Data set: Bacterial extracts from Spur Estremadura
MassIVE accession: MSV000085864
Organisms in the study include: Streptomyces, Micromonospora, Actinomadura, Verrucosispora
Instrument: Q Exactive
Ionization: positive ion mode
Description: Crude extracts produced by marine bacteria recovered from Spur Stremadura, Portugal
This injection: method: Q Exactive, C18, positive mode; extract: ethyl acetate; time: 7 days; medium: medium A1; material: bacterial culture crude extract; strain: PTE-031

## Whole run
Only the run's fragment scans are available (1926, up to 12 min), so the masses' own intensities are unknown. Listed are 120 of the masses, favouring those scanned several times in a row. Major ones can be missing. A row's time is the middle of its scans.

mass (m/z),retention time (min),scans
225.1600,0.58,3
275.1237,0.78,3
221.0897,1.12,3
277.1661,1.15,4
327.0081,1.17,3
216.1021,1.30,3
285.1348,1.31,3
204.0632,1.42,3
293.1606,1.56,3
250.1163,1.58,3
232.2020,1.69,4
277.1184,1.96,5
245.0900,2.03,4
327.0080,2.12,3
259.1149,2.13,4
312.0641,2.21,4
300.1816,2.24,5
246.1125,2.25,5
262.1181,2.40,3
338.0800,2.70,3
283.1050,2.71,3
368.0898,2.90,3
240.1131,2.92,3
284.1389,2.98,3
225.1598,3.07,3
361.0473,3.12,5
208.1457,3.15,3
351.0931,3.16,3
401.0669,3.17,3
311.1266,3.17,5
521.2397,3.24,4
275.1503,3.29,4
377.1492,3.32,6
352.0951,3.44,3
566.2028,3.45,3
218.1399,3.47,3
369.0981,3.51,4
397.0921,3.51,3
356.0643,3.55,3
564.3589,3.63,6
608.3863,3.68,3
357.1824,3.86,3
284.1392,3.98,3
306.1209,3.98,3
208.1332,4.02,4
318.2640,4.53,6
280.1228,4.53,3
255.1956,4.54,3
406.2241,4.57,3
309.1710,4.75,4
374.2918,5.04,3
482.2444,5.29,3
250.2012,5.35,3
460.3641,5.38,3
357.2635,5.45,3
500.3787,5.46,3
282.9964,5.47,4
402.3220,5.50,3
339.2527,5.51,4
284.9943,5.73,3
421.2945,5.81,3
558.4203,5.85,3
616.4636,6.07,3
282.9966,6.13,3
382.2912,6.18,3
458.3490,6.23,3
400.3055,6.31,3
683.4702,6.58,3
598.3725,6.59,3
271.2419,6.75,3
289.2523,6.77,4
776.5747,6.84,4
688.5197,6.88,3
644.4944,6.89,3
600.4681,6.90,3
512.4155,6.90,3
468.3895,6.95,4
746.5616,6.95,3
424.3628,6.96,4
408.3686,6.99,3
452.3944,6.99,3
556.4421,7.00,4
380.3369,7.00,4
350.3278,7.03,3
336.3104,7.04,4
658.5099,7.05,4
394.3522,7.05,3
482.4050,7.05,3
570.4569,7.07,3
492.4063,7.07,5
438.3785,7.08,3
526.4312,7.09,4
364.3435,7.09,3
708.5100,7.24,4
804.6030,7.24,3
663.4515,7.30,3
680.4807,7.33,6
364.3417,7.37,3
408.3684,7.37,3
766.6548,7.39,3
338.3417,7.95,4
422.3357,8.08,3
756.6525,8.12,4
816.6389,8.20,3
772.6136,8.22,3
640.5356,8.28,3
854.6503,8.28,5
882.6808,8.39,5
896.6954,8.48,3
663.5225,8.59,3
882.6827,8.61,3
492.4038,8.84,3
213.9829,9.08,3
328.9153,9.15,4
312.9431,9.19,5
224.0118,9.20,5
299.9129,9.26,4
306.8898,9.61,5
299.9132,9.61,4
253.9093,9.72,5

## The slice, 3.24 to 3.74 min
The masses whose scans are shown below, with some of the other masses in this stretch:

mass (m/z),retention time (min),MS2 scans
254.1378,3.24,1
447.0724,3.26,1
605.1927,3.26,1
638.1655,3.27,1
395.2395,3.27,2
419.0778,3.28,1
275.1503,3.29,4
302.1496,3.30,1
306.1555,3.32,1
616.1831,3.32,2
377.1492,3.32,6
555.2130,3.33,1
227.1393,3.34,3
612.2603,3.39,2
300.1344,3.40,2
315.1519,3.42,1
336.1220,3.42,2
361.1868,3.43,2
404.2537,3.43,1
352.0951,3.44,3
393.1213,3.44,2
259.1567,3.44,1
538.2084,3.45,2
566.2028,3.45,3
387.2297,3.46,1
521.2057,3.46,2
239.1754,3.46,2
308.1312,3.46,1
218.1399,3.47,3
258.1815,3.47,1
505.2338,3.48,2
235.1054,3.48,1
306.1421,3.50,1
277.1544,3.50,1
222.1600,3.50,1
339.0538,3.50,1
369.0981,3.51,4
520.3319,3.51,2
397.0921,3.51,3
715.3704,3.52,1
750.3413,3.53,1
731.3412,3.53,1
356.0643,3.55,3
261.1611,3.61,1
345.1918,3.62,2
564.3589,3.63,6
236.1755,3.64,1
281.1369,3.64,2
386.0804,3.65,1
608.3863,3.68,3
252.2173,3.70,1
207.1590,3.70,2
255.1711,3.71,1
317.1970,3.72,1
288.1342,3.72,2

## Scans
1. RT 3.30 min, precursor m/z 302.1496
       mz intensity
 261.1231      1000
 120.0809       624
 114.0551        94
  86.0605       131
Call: Level 4: C16H20N3O3+.
Peak assignments: 261.1231 C14H17N2O3+ (loss of C2H3N) | 120.0809 C8H10N+ | 114.0551 C5H8NO2+ | 86.0605 C4H8NO+

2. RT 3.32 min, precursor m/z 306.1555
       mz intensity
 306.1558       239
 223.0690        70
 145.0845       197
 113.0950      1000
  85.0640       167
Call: No confident match or formula.

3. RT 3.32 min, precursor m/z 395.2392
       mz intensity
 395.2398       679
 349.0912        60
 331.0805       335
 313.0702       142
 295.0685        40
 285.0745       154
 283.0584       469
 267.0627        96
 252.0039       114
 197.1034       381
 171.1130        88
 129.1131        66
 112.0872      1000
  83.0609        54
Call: Small ions: 129.1131 C5H13N4+, 83.0609 C4H7N2+.

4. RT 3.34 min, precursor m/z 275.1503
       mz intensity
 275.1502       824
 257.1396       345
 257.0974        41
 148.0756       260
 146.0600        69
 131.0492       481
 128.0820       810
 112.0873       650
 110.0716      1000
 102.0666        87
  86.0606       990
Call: Best formula C14H18N4O2 as [M+H]+; not identified further.
Peak assignments: 275.1502 C14H19N4O2+ (precursor) | 257.1396 C14H17N4O+ (loss of H2O) | 148.0756 C9H10NO+ | 146.0600 C9H8NO+ | 131.0492 C9H7O+ | 128.0820 C5H10N3O+ | 112.0873 C5H10N3+ | 110.0716 C5H8N3+ | 102.0666 C3H8N3O+ | 86.0606 C4H8NO+

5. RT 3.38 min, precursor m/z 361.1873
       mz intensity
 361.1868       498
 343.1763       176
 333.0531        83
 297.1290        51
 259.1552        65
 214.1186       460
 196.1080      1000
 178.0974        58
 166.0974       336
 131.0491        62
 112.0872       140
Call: C18H25N4O4+; most likely C18H24N4O4 as [M+H]+. No structure assigned. Confidence 0.75.
Peak assignments: 361.1868 C18H25N4O4+ (precursor) | 343.1763 C18H23N4O3+ (loss of H2O) | 259.1552 C14H19N4O+ | 214.1186 C9H16N3O3+ | 196.1080 C9H14N3O2+ | 178.0974 C9H12N3O+ | 166.0974 C8H12N3O+ | 131.0491 C9H7O+ | 112.0872 C5H10N3+

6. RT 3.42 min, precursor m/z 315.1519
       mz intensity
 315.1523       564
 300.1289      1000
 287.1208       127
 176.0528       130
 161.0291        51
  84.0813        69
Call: Tentative formulas, best first: C18H23N2OS+, score 0.66. Top candidate: [M+H]+ of C18H22N2OS. Assuming C18H23N2OS+: peaks explained: 287.1208 C16H19N2OS+, 176.0528 C10H10NS+, 84.0813 C5H10N+. Losses from the precursor: C2H4 to 287.1208.

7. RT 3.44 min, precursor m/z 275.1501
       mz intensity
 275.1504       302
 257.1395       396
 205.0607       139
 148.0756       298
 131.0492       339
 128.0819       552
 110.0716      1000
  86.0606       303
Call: Tentative formulas, best first: C14H19N4O2+, score 0.78. Top candidate: [M+H]+ of C14H18N4O2. Assuming C14H19N4O2+: fragment formulas: 257.1395 C14H17N4O+, 148.0756 C9H10NO+, 131.0492 C9H7O+, 128.0819 C5H10N3O+, 110.0716 C5H8N3+, 86.0606 C4H8NO+. Losses from the precursor: H2O to 257.1395.

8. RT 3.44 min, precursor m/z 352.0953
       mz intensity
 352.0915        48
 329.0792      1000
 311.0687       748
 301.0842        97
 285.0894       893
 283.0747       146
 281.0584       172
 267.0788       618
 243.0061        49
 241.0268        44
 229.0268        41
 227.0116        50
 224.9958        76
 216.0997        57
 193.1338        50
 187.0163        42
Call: Reads as iron adduct ion (FeC14H22N3O4+). A better scan would help confirm this. Confidence 0.87.

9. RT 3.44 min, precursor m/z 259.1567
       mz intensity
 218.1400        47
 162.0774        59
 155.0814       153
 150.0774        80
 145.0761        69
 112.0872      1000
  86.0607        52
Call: Ion formula probably C14H19N4O+. Confidence 0.71.
Peak assignments: 145.0761 C9H9N2+ | 112.0872 C5H10N3+ | 86.0607 C4H8NO+
Structure candidates for C14H18N4O [M+H]+, most likely first: 2-amino-N-[2-(1H-imidazol-5-yl)ethyl]-3-phenylpropanamide, NC(Cc1ccccc1)C(=O)NCCc1cnc[nH]1: 21% | 3-amino-N-[2-(1H-imidazol-5-yl)ethyl]-3-phenylpropanamide, NC(CC(=O)NCCc1cnc[nH]1)c1ccccc1: 4% | something else: 75%

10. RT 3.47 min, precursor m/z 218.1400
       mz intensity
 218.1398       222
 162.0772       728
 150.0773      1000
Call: Tentatively 9-methyl-N-(3-methylbut-2-enyl)purin-6-amine, CC(C)=CCNc1ncnc2c1ncn2C (C11H15N5, [M+H]+). Confidence 0.51.
Peak assignments: 218.1398 C11H16N5+ (precursor) | 162.0772 C7H8N5+ (loss of C4H8) | 150.0773 C6H8N5+ (loss of C5H8)
Structure candidates for C11H15N5 [M+H]+, most likely first: 9-methyl-N-(3-methylbut-2-enyl)purin-6-amine, CC(C)=CCNc1ncnc2c1ncn2C: 51% | CC(C)=CCNc1ncnc2c1cnn2C: 7% | 7-methyl-N-(3-methylbut-2-enyl)purin-6-amine, CC(C)=CCNc1ncnc2ncn(C)c12: 7% | something else: 35%

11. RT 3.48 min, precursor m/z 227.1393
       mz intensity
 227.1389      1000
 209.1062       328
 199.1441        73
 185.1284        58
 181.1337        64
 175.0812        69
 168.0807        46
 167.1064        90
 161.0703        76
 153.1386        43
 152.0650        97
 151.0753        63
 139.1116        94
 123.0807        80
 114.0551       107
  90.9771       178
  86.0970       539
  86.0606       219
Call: Tentatively cyclo(L-Leu-L-4-Hyp), CC(C)CC1NC(=O)C2CC(O)CN2C1=O or a related isomer (C11H18N2O3, [M+H]+). Confidence 0.52. Class: Carboxylic acids and derivatives.
Peak assignments: 227.1389 C11H19N2O3+ (precursor) | 199.1441 C10H19N2O2+ (loss of CO) | 185.1284 C9H17N2O2+ (loss of C2H2O) | 181.1337 C10H17N2O+ (loss of CH2O2) | 167.1064 C10H15O2+ (loss of CH4N2O) | 161.0703 C9H9N2O+ | 153.1386 C9H17N2+ (loss of C2H2O3) | 151.0753 C9H11O2+ (loss of C2H8N2O) | 139.1116 C9H15O+ (loss of C2H4N2O2) | 123.0807 C8H11O+ | 114.0551 C5H8NO2+ | 86.0970 C5H12N+ | 86.0606 C4H8NO+

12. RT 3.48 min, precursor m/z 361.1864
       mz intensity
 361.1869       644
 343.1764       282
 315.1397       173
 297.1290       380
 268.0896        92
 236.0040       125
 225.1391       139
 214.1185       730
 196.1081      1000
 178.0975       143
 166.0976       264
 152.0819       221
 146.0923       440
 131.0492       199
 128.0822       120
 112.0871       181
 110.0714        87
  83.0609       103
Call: C18H25N4O4+; most likely C18H24N4O4 as [M+H]+. No structure assigned. Confidence 0.73.
Peak assignments: 361.1869 C18H25N4O4+ (precursor) | 343.1764 C18H23N4O3+ (loss of H2O) | 225.1391 C15H17N2+ | 214.1185 C9H16N3O3+ | 196.1081 C9H14N3O2+ | 178.0975 C9H12N3O+ | 166.0976 C8H12N3O+ | 152.0819 C7H10N3O+ | 146.0923 C5H12N3O2+ | 131.0492 C9H7O+ | 128.0822 C5H10N3O+ | 112.0871 C5H10N3+ | 110.0714 C5H8N3+ | 83.0609 C4H7N2+

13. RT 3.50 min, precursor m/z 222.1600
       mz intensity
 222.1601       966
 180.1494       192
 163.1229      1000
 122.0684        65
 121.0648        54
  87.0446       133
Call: C12H20N3O+; most likely C12H19N3O as [M+H]+. No structure assigned. Confidence 0.83.
Peak assignments: 222.1601 C12H20N3O+ (precursor) | 180.1494 C10H18N3+ (loss of C2H2O) | 163.1229 C10H15N2+ (loss of C2H5NO) | 121.0648 C8H9O+

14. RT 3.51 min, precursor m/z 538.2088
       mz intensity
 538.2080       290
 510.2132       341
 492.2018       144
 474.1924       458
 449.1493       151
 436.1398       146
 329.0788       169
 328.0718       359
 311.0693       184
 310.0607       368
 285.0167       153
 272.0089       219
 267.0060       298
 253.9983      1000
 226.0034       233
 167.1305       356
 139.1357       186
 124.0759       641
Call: Losses from the precursor: CO to 510.2132, CH2O2 to 492.2018, CH2O2 + H2O to 474.1924.

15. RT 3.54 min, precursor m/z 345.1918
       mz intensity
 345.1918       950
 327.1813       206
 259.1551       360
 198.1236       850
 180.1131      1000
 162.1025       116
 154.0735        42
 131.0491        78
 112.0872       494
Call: C18H25N4O3+; most likely C18H24N4O3 as [M+H]+. No structure assigned. Confidence 0.88.
Peak assignments: 345.1918 C18H25N4O3+ (precursor) | 327.1813 C18H23N4O2+ (loss of H2O) | 259.1551 C14H19N4O+ (loss of C4H6O2) | 198.1236 C9H16N3O2+ | 180.1131 C9H14N3O+ | 162.1025 C9H12N3+ | 131.0491 C9H7O+ | 112.0872 C5H10N3+

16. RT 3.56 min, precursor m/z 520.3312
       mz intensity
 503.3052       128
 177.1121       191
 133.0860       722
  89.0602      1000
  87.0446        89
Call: Level 2: undecaethylene glycol | C22H46O12 | [M+NH4]+ | OCCOCCOCCOCCOCCOCCOCCOCCOCCOCCOCCO. Class: Organic oxygen compounds / Organooxygen compounds.
Peak assignments: 503.3052 C22H47O12+ (loss of NH3) | 177.1121 C8H17O4+ (*CCOCCOCCOCCO) | 133.0860 C6H13O3+ (*CCOCCOCCO) | 89.0602 C4H9O2+ (*CCOCCO) | 87.0446 C4H7O2+

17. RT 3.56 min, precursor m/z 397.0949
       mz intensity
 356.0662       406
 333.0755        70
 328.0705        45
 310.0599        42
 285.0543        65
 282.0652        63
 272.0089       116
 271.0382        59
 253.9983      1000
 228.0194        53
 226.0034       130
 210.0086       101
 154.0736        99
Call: Reads as iron adduct ion (FeC17H25O7+). Confidence 0.53.

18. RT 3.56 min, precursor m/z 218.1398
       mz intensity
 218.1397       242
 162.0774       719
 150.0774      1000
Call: Tentatively 9-methyl-N-(3-methylbut-2-enyl)purin-6-amine, CC(C)=CCNc1ncnc2c1ncn2C (C11H15N5, [M+H]+). Confidence 0.51.
Peak assignments: 218.1397 C11H16N5+ (precursor) | 162.0774 C7H8N5+ (loss of C4H8) | 150.0774 C6H8N5+ (loss of C5H8)
Structure candidates for C11H15N5 [M+H]+, most likely first: 9-methyl-N-(3-methylbut-2-enyl)purin-6-amine, CC(C)=CCNc1ncnc2c1ncn2C: 51% | CC(C)=CCNc1ncnc2c1cnn2C: 7% | 7-methyl-N-(3-methylbut-2-enyl)purin-6-amine, CC(C)=CCNc1ncnc2ncn(C)c12: 7% | something else: 35%

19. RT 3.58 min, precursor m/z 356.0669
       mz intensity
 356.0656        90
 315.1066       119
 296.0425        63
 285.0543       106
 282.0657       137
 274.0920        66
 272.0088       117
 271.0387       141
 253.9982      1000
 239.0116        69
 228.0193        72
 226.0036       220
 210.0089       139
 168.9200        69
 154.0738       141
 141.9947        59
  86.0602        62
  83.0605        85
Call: Losses from the precursor: C2H2O3 to 282.0657, C6H10O4 to 210.0089. Small ions: 86.0602 C4H8NO+, 83.0605 C4H7N2+.

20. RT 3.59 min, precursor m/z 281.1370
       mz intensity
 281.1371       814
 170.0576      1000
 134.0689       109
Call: Tentative formulas, best first: C15H21O5+, score 0.21.

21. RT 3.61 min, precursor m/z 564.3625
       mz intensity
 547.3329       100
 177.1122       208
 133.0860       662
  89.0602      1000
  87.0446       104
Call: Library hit: dodecaethylene glycol; C24H50O13; [M+NH4]+; OCCOCCOCCOCCOCCOCCOCCOCCOCCOCCOCCOCCO. Isomers are not excluded. Compound class: Organic oxygen compounds > Organooxygen compounds.
Peak assignments: 547.3329 C24H51O13+ (loss of NH3) | 177.1122 C8H17O4+ (*CCOCCOCCOCCO) | 133.0860 C6H13O3+ (*CCOCCOCCO) | 89.0602 C4H9O2+ (*CCOCCO) | 87.0446 C4H7O2+

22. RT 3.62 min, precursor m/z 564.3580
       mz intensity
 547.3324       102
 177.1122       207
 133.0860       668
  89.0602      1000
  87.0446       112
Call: [M+NH4]+, C24H50O13, OCCOCCOCCOCCOCCOCCOCCOCCOCCOCCOCCOCCO, dodecaethylene glycol [level 2] A positional isomer or stereoisomer could give the same spectrum. Class: Organooxygen compounds.
Peak assignments: 547.3324 C24H51O13+ (loss of NH3) | 177.1122 C8H17O4+ (*CCOCCOCCOCCO) | 133.0860 C6H13O3+ (*CCOCCOCCO) | 89.0602 C4H9O2+ (*CCOCCO) | 87.0446 C4H7O2+

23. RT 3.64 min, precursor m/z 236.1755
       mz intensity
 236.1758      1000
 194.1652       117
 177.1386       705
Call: Ion formula C13H22N3O+; adduct and structure open. Confidence 0.99.
Peak assignments: 236.1758 C13H22N3O+ (precursor) | 194.1652 C11H20N3+ (loss of C2H2O) | 177.1386 C11H17N2+ (loss of C2H5NO)

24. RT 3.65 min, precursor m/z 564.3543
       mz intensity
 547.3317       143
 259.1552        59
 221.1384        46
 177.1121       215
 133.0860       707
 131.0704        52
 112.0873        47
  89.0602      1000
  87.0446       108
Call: C24H50O13, seen as [M+NH4]+; assigned to dodecaethylene glycol, OCCOCCOCCOCCOCCOCCOCCOCCOCCOCCOCCOCCO. Confidence 0.97. Class: Organooxygen compounds.
Peak assignments: 547.3317 C24H51O13+ (loss of NH3) | 259.1552 C13H23O5+ | 221.1384 C10H21O5+ (*CCOCCOCCOCCOCCO) | 177.1121 C8H17O4+ (*CCOCCOCCOCCO) | 133.0860 C6H13O3+ (*CCOCCOCCO) | 131.0704 C6H11O3+ | 89.0602 C4H9O2+ (*CCOCCO) | 87.0446 C4H7O2+
Structure candidates for C24H50O13 [M+NH4]+, most likely first: dodecaethylene glycol, OCCOCCOCCOCCOCCOCCOCCOCCOCCOCCOCCOCCO: 97% | something else: 3%

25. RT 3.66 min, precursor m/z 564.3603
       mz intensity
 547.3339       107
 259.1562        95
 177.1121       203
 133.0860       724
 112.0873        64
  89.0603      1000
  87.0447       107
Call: [M+NH4]+ of C24H50O13. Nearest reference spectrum dodecaethylene glycol, OCCOCCOCCOCCOCCOCCOCCOCCOCCOCCOCCOCCO; the fit is partial, so an isomer is as likely. Class: Organooxygen compounds.
Peak assignments: 547.3339 C24H51O13+ (loss of NH3) | 177.1121 C8H17O4+ | 133.0860 C6H13O3+ | 89.0603 C4H9O2+ | 87.0447 C4H7O2+

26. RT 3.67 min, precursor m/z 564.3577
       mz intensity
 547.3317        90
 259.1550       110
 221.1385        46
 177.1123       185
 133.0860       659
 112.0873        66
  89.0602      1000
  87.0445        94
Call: Formula C24H50O13, ion [M+NH4]+. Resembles dodecaethylene glycol (C(CO)OCCOCCOCCOCCOCCOCCOCCOCCOCCOCCOCCO) but not peak for peak; possibly an isomer. (Organic oxygen compounds / Organooxygen compounds).
Peak assignments: 547.3317 C24H51O13+ (loss of NH3) | 221.1385 C10H21O5+ | 177.1123 C8H17O4+ | 133.0860 C6H13O3+ | 89.0602 C4H9O2+ | 87.0445 C4H7O2+

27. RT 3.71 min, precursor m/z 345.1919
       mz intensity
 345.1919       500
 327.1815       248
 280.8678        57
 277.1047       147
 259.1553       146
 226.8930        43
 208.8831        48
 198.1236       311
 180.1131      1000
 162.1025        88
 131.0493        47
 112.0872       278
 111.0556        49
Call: C18H25N4O3+; most likely C18H24N4O3 as [M+H]+. No structure assigned. Confidence 0.87.
Peak assignments: 345.1919 C18H25N4O3+ (precursor) | 327.1815 C18H23N4O2+ (loss of H2O) | 259.1553 C14H19N4O+ (loss of C4H6O2) | 198.1236 C9H16N3O2+ | 180.1131 C9H14N3O+ | 162.1025 C9H12N3+ | 131.0493 C9H7O+ | 112.0872 C5H10N3+ | 111.0556 C5H7N2O+

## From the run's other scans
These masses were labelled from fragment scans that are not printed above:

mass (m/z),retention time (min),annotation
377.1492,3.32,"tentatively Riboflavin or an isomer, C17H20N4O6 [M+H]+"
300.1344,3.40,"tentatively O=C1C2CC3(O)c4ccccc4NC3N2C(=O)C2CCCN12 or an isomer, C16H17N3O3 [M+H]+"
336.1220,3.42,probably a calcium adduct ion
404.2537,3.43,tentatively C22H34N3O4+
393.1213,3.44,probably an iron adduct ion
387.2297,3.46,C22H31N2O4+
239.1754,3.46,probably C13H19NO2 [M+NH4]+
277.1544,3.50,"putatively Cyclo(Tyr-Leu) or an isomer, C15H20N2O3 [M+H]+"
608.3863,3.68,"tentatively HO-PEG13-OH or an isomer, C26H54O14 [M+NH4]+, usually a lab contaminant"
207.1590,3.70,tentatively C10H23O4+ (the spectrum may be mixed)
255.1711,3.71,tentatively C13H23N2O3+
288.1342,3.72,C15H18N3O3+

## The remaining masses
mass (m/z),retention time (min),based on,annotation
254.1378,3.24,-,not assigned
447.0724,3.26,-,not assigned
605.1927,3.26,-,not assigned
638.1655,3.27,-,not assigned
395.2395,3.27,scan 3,not assigned
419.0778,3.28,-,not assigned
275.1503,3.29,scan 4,probably C14H18N4O2 [M+H]+
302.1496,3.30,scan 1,C16H20N3O3+
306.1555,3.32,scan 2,not assigned
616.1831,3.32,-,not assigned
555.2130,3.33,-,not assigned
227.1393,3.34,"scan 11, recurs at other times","tentatively cyclo(L-Leu-L-4-Hyp) or an isomer, C11H18N2O3 [M+H]+ (perhaps background, or a peak's tail)"
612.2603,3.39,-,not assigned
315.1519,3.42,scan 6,not assigned
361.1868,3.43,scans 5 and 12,probably C18H24N4O4 [M+H]+
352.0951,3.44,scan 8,probably an iron adduct ion
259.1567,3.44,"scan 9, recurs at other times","tentatively C14H19N4O+ (perhaps background, or a peak's tail)"
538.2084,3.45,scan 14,not assigned
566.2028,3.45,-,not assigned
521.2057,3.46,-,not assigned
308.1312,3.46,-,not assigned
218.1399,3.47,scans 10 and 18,"tentatively 9-methyl-N-(3-methylbut-2-enyl)purin-6-amine, C11H15N5 [M+H]+"
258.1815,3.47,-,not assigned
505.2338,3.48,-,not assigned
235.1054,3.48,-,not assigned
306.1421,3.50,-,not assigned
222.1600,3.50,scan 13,probably C12H19N3O [M+H]+
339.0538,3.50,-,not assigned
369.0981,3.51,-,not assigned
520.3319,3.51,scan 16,"putatively undecaethylene glycol, C22H46O12 [M+NH4]+, usually a lab contaminant"
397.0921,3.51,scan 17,probably an iron adduct ion
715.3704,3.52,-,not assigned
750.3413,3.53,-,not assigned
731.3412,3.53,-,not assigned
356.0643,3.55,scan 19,not assigned
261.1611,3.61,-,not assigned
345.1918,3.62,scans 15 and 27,probably C18H24N4O3 [M+H]+
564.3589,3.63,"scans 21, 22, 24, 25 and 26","putatively dodecaethylene glycol, C24H50O13 [M+NH4]+, usually a lab contaminant"
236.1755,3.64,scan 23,C13H22N3O+
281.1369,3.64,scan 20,not assigned
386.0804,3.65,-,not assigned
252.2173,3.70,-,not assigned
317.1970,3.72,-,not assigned